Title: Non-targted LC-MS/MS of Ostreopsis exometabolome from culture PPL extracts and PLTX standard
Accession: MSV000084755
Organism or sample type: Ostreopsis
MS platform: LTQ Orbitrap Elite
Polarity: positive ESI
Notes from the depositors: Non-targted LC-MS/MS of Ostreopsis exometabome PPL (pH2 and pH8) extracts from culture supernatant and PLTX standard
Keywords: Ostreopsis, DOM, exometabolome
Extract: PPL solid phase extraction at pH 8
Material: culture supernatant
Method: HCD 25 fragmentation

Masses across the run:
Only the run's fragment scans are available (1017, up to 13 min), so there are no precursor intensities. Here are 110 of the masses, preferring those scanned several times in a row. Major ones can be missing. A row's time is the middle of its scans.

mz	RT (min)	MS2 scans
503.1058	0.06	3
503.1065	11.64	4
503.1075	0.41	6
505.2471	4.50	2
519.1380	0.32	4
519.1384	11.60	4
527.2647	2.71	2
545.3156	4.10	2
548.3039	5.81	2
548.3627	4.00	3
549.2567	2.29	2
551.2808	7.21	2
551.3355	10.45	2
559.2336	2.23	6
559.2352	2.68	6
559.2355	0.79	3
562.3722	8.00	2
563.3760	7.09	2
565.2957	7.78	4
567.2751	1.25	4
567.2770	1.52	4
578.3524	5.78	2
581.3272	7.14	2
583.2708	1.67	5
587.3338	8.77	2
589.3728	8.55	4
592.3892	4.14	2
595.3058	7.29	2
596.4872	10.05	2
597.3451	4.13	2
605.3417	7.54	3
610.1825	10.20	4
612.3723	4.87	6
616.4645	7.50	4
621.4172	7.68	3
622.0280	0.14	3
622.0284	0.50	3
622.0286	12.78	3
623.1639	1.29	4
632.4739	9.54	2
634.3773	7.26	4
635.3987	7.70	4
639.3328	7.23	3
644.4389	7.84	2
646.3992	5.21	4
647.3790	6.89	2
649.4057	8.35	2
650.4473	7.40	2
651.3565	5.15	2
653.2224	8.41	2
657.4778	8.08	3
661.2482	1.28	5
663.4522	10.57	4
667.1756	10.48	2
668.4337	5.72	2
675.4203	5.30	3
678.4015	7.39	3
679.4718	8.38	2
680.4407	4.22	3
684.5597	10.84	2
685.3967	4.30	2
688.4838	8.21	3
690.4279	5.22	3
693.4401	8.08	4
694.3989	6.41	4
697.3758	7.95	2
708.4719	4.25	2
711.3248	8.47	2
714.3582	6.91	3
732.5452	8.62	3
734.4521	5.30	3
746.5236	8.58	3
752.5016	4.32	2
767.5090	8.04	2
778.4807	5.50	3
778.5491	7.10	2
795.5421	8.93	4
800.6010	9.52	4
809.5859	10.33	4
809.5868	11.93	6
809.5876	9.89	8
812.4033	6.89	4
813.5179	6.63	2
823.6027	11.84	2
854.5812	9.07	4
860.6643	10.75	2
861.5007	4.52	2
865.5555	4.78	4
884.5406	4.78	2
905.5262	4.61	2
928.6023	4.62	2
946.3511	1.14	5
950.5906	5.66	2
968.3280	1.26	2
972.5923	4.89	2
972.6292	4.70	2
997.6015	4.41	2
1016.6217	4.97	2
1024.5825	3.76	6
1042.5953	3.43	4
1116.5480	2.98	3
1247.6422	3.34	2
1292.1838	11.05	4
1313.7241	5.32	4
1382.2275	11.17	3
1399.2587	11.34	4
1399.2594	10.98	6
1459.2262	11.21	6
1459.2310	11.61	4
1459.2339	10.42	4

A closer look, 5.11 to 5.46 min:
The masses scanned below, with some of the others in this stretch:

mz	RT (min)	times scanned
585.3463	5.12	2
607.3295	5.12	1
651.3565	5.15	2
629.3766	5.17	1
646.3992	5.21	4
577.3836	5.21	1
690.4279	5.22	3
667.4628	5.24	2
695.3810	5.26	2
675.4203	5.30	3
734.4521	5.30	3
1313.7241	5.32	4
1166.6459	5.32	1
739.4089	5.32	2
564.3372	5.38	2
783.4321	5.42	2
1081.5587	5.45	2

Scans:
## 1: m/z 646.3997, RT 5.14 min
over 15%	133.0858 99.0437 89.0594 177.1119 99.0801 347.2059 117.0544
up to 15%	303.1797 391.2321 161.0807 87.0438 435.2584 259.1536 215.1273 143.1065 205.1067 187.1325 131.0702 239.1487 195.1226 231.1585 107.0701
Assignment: Ion C29H60NO14+, likely [M+NH4]+ of C29H56O14; structure open. Confidence 0.95.
Assigned peaks:
- 87.0438 C4H7O2+
- 89.0594 C4H9O2+
- 99.0437 C5H7O2+
- 99.0801 C6H11O+
- 107.0701 C4H11O3+
- 117.0544 C5H9O3+
- 131.0702 C6H11O3+
- 143.1065 C8H15O2+
- 161.0807 C7H13O4+
- 177.1119 C8H17O4+
- 187.1325 C10H19O3+
- 195.1226 C8H19O5+
- 205.1067 C9H17O5+
- 215.1273 C11H19O4+
- 231.1585 C12H23O4+
- 239.1487 C10H23O6+
- 259.1536 C13H23O5+
- 303.1797 C15H27O6+
- 347.2059 C17H31O7+
Candidates for C29H56O14 [M+NH4]+, with the chance of each:
- C#CCOCCOCCOCCOCCOCCOCCOCCOCCOCCOCCOCCOCCOCCO: 0.21
- not listed: 0.79

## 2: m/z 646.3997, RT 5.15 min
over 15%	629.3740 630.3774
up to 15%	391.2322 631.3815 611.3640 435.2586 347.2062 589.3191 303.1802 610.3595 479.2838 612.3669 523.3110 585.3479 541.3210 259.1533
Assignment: Ion C29H60NO14+, likely [M+NH4]+ of C29H56O14; structure open. This scan alone may not settle the call. Confidence 0.92.
Assigned peaks:
- 347.2062 C17H31O7+
- 611.3640 C29H55O13+ loss of H2O + NH3
- 629.3740 C29H57O14+ loss of NH3
Candidates for C29H56O14 [M+NH4]+, with the chance of each:
- C#CCOCCOCCOCCOCCOCCOCCOCCOCCOCCOCCOCCOCCOCCO: 0.19
- not listed: 0.81

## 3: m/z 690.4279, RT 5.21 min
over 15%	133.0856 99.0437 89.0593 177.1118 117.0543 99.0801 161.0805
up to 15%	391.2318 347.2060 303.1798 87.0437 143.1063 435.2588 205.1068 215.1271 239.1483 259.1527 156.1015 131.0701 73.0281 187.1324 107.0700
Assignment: Ion C31H64NO15+, likely [M+NH4]+ of C31H60O15; structure open. Confidence 0.95.
Assigned peaks:
- 73.0281 C3H5O2+
- 87.0437 C4H7O2+
- 89.0593 C4H9O2+
- 99.0437 C5H7O2+
- 99.0801 C6H11O+
- 107.0700 C4H11O3+
- 117.0543 C5H9O3+
- 131.0701 C6H11O3+
- 143.1063 C8H15O2+
- 156.1015 C8H14NO2+
- 161.0805 C7H13O4+
- 177.1118 C8H17O4+
- 187.1324 C10H19O3+
- 205.1068 C9H17O5+
- 215.1271 C11H19O4+
- 239.1483 C10H23O6+
- 259.1527 C13H23O5+
- 303.1798 C15H27O6+
- 347.2060 C17H31O7+
Candidates for C31H60O15 [M+NH4]+, with the chance of each:
- C#CCOCCOCCOCCOCCOCCOCCOCCOCCOCCOCCOCCOCCOCCOCCO: 0.18
- C=CC(=O)OCCOCCOCCOCCOCCOCCOCCOCCOCCOCCOCCOCCOCCOCC: 0.06
- not listed: 0.76

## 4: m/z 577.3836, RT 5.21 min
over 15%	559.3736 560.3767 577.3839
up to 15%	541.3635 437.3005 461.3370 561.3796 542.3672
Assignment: Tentative composition C32H53N2O7+. Confidence 0.66.
Assigned peaks:
- 437.3005 C24H41N2O5+
- 461.3370 C27H45N2O4+
- 541.3635 C32H49N2O5+ loss of 2 H2O
- 559.3736 C32H51N2O6+ loss of H2O
- 577.3839 C32H53N2O7+ (precursor)

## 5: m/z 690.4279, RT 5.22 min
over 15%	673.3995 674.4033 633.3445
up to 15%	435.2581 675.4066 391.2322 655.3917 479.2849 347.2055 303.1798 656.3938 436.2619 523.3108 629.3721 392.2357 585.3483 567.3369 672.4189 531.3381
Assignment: Composition C31H64NO15+; not identified further. This scan alone may not settle the call.

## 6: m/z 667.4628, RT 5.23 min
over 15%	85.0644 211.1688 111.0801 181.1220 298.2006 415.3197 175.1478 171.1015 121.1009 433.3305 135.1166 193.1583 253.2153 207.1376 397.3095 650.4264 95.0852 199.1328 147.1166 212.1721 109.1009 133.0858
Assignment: Low-mass fragments fit 171.1015 C9H15O3+, 147.1166 C11H15+, 135.1166 C10H15+, 121.1009 C9H13+, 109.1009 C8H13+, 95.0852 C7H11+. Formula candidates: C35H63N4O8+ 0.29.

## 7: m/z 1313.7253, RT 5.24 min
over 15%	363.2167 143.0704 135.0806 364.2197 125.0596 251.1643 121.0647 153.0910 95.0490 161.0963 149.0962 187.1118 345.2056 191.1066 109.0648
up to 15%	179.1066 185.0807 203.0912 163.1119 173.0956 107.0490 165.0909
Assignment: Low-mass fragments fit 163.1119 C11H15O+, 149.0962 C10H13O+, 143.0704 C7H11O3+, 135.0806 C9H11O+, 125.0596 C7H9O2+, 121.0647 C8H9O+, 109.0648 C7H9O+, 107.0490 C7H7O+, 95.0490 C6H7O+.

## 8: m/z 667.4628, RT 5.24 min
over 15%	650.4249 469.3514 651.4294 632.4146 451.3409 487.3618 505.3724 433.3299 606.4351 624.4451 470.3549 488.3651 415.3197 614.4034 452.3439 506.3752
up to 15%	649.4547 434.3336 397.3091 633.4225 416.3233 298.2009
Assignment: Formula candidates: C35H63N4O8+ 0.22.

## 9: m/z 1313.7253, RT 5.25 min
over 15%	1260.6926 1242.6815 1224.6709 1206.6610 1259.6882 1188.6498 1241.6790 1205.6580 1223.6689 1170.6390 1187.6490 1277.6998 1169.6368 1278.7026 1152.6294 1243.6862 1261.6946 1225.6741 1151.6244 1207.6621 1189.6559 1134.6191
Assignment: Losses from the precursor: 2 H2O to 1277.6998, 3 H2O to 1259.6882.

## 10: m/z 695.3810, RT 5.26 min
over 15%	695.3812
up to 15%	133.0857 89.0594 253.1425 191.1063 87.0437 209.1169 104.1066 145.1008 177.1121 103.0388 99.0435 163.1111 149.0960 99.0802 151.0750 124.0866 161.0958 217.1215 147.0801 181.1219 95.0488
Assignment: Comes out with scan 3, and together they fit one molecule, C31H60O15, as [M+NH4]+ there and [M+Na]+ here. The ion is then C31H60NaO15+.
Assigned peaks:
- 87.0437 C4H7O2+
- 89.0594 C4H9O2+
- 95.0488 C6H7O+
- 99.0435 C5H7O2+
- 99.0802 C6H11O+
- 103.0388 C4H7O3+
- 145.1008 C11H13+
- 147.0801 C10H11O+
- 149.0960 C10H13O+
- 151.0750 C9H11O2+
- 161.0958 C11H13O+
- 163.1111 C11H15O+
- 177.1121 C8H17O4+
- 181.1219 C11H17O2+
- 191.1063 C12H15O2+
- 209.1169 C12H17O3+
- 217.1215 C14H17O2+
- 253.1425 C14H21O4+
- 695.3812 C31H60NaO15+ (precursor)

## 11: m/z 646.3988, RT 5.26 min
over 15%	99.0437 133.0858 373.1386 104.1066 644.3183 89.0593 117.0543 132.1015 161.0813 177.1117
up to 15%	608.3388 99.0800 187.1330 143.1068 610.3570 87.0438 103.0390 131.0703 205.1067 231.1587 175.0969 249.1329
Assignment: Composition C29H60NO14+; not identified further. Confidence 1.00.
Assigned peaks:
- 87.0438 C4H7O2+
- 89.0593 C4H9O2+
- 99.0437 C5H7O2+
- 99.0800 C6H11O+
- 103.0390 C4H7O3+
- 117.0543 C5H9O3+
- 131.0703 C6H11O3+
- 143.1068 C8H15O2+
- 161.0813 C7H13O4+
- 175.0969 C8H15O4+
- 177.1117 C8H17O4+
- 187.1330 C10H19O3+
- 205.1067 C9H17O5+
- 231.1587 C12H23O4+
- 249.1329 C11H21O6+

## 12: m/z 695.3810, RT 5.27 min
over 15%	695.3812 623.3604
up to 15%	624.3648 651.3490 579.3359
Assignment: Elutes with scan 3, and together they fit one molecule, C31H60O15, as [M+NH4]+ there and [M+Na]+ here. So this ion is probably C31H60NaO15+.

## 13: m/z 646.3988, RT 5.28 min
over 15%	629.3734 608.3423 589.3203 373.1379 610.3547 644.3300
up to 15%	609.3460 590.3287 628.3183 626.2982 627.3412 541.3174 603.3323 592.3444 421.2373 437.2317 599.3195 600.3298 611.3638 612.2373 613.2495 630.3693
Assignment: Ion C29H60NO14+, likely [M+NH4]+ of C29H56O14; structure open. This scan alone may not settle the call. Confidence 0.92.
Assigned peaks:
- 611.3638 C29H55O13+ loss of H2O + NH3
- 629.3734 C29H57O14+ loss of NH3
Candidates for C29H56O14 [M+NH4]+, with the chance of each:
- C#CCOCCOCCOCCOCCOCCOCCOCCOCCOCCOCCOCCOCCOCCO: 0.19
- not listed: 0.81

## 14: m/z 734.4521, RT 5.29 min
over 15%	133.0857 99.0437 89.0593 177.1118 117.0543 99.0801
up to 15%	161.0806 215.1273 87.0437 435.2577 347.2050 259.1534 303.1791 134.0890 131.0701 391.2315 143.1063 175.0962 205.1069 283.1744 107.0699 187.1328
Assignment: Ion C33H68NO16+, likely [M+NH4]+ of C33H64O16; structure open. Confidence 0.96.
Assigned peaks:
- 87.0437 C4H7O2+
- 89.0593 C4H9O2+
- 99.0437 C5H7O2+
- 99.0801 C6H11O+
- 107.0699 C4H11O3+
- 117.0543 C5H9O3+
- 131.0701 C6H11O3+
- 143.1063 C8H15O2+
- 161.0806 C7H13O4+
- 175.0962 C8H15O4+
- 177.1118 C8H17O4+
- 187.1328 C10H19O3+
- 205.1069 C9H17O5+
- 215.1273 C11H19O4+
- 259.1534 C13H23O5+
- 283.1744 C12H27O7+
- 303.1791 C15H27O6+
- 347.2050 C17H31O7+
- 391.2315 C19H35O8+

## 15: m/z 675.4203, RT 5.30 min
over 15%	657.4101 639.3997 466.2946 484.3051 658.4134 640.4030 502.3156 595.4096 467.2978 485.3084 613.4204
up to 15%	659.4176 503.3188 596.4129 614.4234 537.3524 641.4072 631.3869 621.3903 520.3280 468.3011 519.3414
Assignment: Losses from the precursor: H2O to 657.4101, 2 H2O to 639.3997.

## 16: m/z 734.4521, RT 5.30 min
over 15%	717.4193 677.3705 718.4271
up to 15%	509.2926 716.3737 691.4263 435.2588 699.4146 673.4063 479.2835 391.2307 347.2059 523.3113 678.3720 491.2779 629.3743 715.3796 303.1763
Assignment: Composition C33H68NO16+; not identified further. This scan alone may not settle the call.

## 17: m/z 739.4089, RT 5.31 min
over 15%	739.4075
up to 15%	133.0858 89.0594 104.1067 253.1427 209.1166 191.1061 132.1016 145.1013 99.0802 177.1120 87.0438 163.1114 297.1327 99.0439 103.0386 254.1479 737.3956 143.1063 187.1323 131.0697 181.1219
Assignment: Appears at about the same time as scan 14, and together they fit one molecule, C33H64O16, as [M+NH4]+ there and [M+Na]+ here. So this ion is probably C33H64NaO16+.
Assigned peaks:
- 87.0438 C4H7O2+
- 89.0594 C4H9O2+
- 99.0439 C5H7O2+
- 99.0802 C6H11O+
- 103.0386 C4H7O3+
- 131.0697 C6H11O3+
- 143.1063 C8H15O2+
- 145.1013 C11H13+
- 163.1114 C11H15O+
- 177.1120 C8H17O4+
- 181.1219 C11H17O2+
- 187.1323 C10H19O3+
- 191.1061 C12H15O2+
- 209.1166 C12H17O3+
- 253.1427 C14H21O4+
- 297.1327 C15H21O6+
- 739.4075 C33H64NaO16+ (precursor)

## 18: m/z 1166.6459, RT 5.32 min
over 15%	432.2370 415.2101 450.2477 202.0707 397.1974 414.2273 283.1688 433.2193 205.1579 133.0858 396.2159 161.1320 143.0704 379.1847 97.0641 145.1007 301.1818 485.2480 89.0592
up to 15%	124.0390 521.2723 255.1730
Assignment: Low-mass fragments fit 161.1320 C12H17+, 145.1007 C11H13+, 143.0704 C7H11O3+, 89.0592 C4H9O2+.

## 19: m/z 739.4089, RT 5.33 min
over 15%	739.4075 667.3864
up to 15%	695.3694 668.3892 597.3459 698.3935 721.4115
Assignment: Appears at about the same time as scan 14, and together they fit one molecule, C33H64O16, as [M+NH4]+ there and [M+Na]+ here. So this ion is probably C33H64NaO16+.

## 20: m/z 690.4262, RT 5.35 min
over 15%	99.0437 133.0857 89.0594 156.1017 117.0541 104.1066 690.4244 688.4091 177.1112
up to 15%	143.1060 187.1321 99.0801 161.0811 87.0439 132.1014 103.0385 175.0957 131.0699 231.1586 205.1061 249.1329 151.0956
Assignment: Composition C31H64NO15+; not identified further. Confidence 1.00.
Assigned peaks:
- 87.0439 C4H7O2+
- 89.0594 C4H9O2+
- 99.0437 C5H7O2+
- 99.0801 C6H11O+
- 103.0385 C4H7O3+
- 117.0541 C5H9O3+
- 131.0699 C6H11O3+
- 143.1060 C8H15O2+
- 151.0956 C6H15O4+
- 156.1017 C8H14NO2+
- 161.0811 C7H13O4+
- 175.0957 C8H15O4+
- 177.1112 C8H17O4+
- 187.1321 C10H19O3+
- 205.1061 C9H17O5+
- 231.1586 C12H23O4+
- 249.1329 C11H21O6+
- 690.4244 C31H64NO15+ (precursor)

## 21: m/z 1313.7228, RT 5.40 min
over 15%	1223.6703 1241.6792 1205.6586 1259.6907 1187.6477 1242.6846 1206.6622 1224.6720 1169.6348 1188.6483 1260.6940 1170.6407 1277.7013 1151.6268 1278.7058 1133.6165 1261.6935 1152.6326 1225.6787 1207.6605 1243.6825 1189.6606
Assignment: Losses from the precursor: 2 H2O to 1277.7013, 3 H2O to 1259.6907.

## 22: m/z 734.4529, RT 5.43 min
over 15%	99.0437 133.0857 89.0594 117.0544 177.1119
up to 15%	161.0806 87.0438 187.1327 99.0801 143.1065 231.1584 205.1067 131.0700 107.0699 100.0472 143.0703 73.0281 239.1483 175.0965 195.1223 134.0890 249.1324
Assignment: Ion C33H68NO16+, likely [M+NH4]+ of C33H64O16; structure open. Confidence 0.96.
Assigned peaks:
- 87.0438 C4H7O2+
- 89.0594 C4H9O2+
- 99.0437 C5H7O2+
- 99.0801 C6H11O+
- 107.0699 C4H11O3+
- 117.0544 C5H9O3+
- 131.0700 C6H11O3+
- 143.1065 C8H15O2+
- 161.0806 C7H13O4+
- 177.1119 C8H17O4+
- 187.1327 C10H19O3+
- 205.1067 C9H17O5+
- 231.1584 C12H23O4+

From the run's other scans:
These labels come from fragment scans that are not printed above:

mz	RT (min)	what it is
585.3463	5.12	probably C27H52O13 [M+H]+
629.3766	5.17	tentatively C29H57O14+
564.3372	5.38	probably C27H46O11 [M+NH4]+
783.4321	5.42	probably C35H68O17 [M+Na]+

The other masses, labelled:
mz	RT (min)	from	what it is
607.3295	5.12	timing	probably [M+Na]+ of the molecule that gives 585.3463 (C27H52O13)
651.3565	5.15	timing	probably [M+Na]+ of the molecule that gives 646.3992 (C29H56O14), in a PEG-type series, so probably a contaminant
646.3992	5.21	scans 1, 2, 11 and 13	probably C29H56O14 [M+NH4]+, in a PEG-type series, so probably a contaminant
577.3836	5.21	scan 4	tentatively C32H53N2O7+
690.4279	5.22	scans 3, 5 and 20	probably C31H60O15 [M+NH4]+, in a PEG-type series, so probably a contaminant
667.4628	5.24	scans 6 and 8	not assigned
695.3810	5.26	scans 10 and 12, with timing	probably [M+Na]+ of the molecule that gives 690.4279 (C31H60O15), in a PEG-type series, so probably a contaminant
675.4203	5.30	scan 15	not assigned
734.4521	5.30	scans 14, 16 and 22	probably C33H64O16 [M+NH4]+, in a PEG-type series, so probably a contaminant
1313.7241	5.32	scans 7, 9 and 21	not assigned
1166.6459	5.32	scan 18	not assigned
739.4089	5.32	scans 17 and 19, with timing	probably [M+Na]+ of the molecule that gives 734.4521 (C33H64O16), in a PEG-type series, so probably a contaminant
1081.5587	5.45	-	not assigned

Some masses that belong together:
- At 5.12 min, 2 masses probably come from one molecule, C27H52O13: 585.3463 [M+H]+ and 607.3295 [M+Na]+.
- At 5.21 min, 2 masses probably come from one molecule, C29H56O14, in a PEG-type series, so probably a contaminant: 646.3992 [M+NH4]+ and 651.3565 [M+Na]+.
- At 5.22 min, 2 masses probably come from one molecule, C31H60O15, in a PEG-type series, so probably a contaminant: 690.4279 [M+NH4]+ and 695.3810 [M+Na]+.
- At 5.30 min, 2 masses probably come from one molecule, C33H64O16, in a PEG-type series, so probably a contaminant: 734.4521 [M+NH4]+ and 739.4089 [M+Na]+.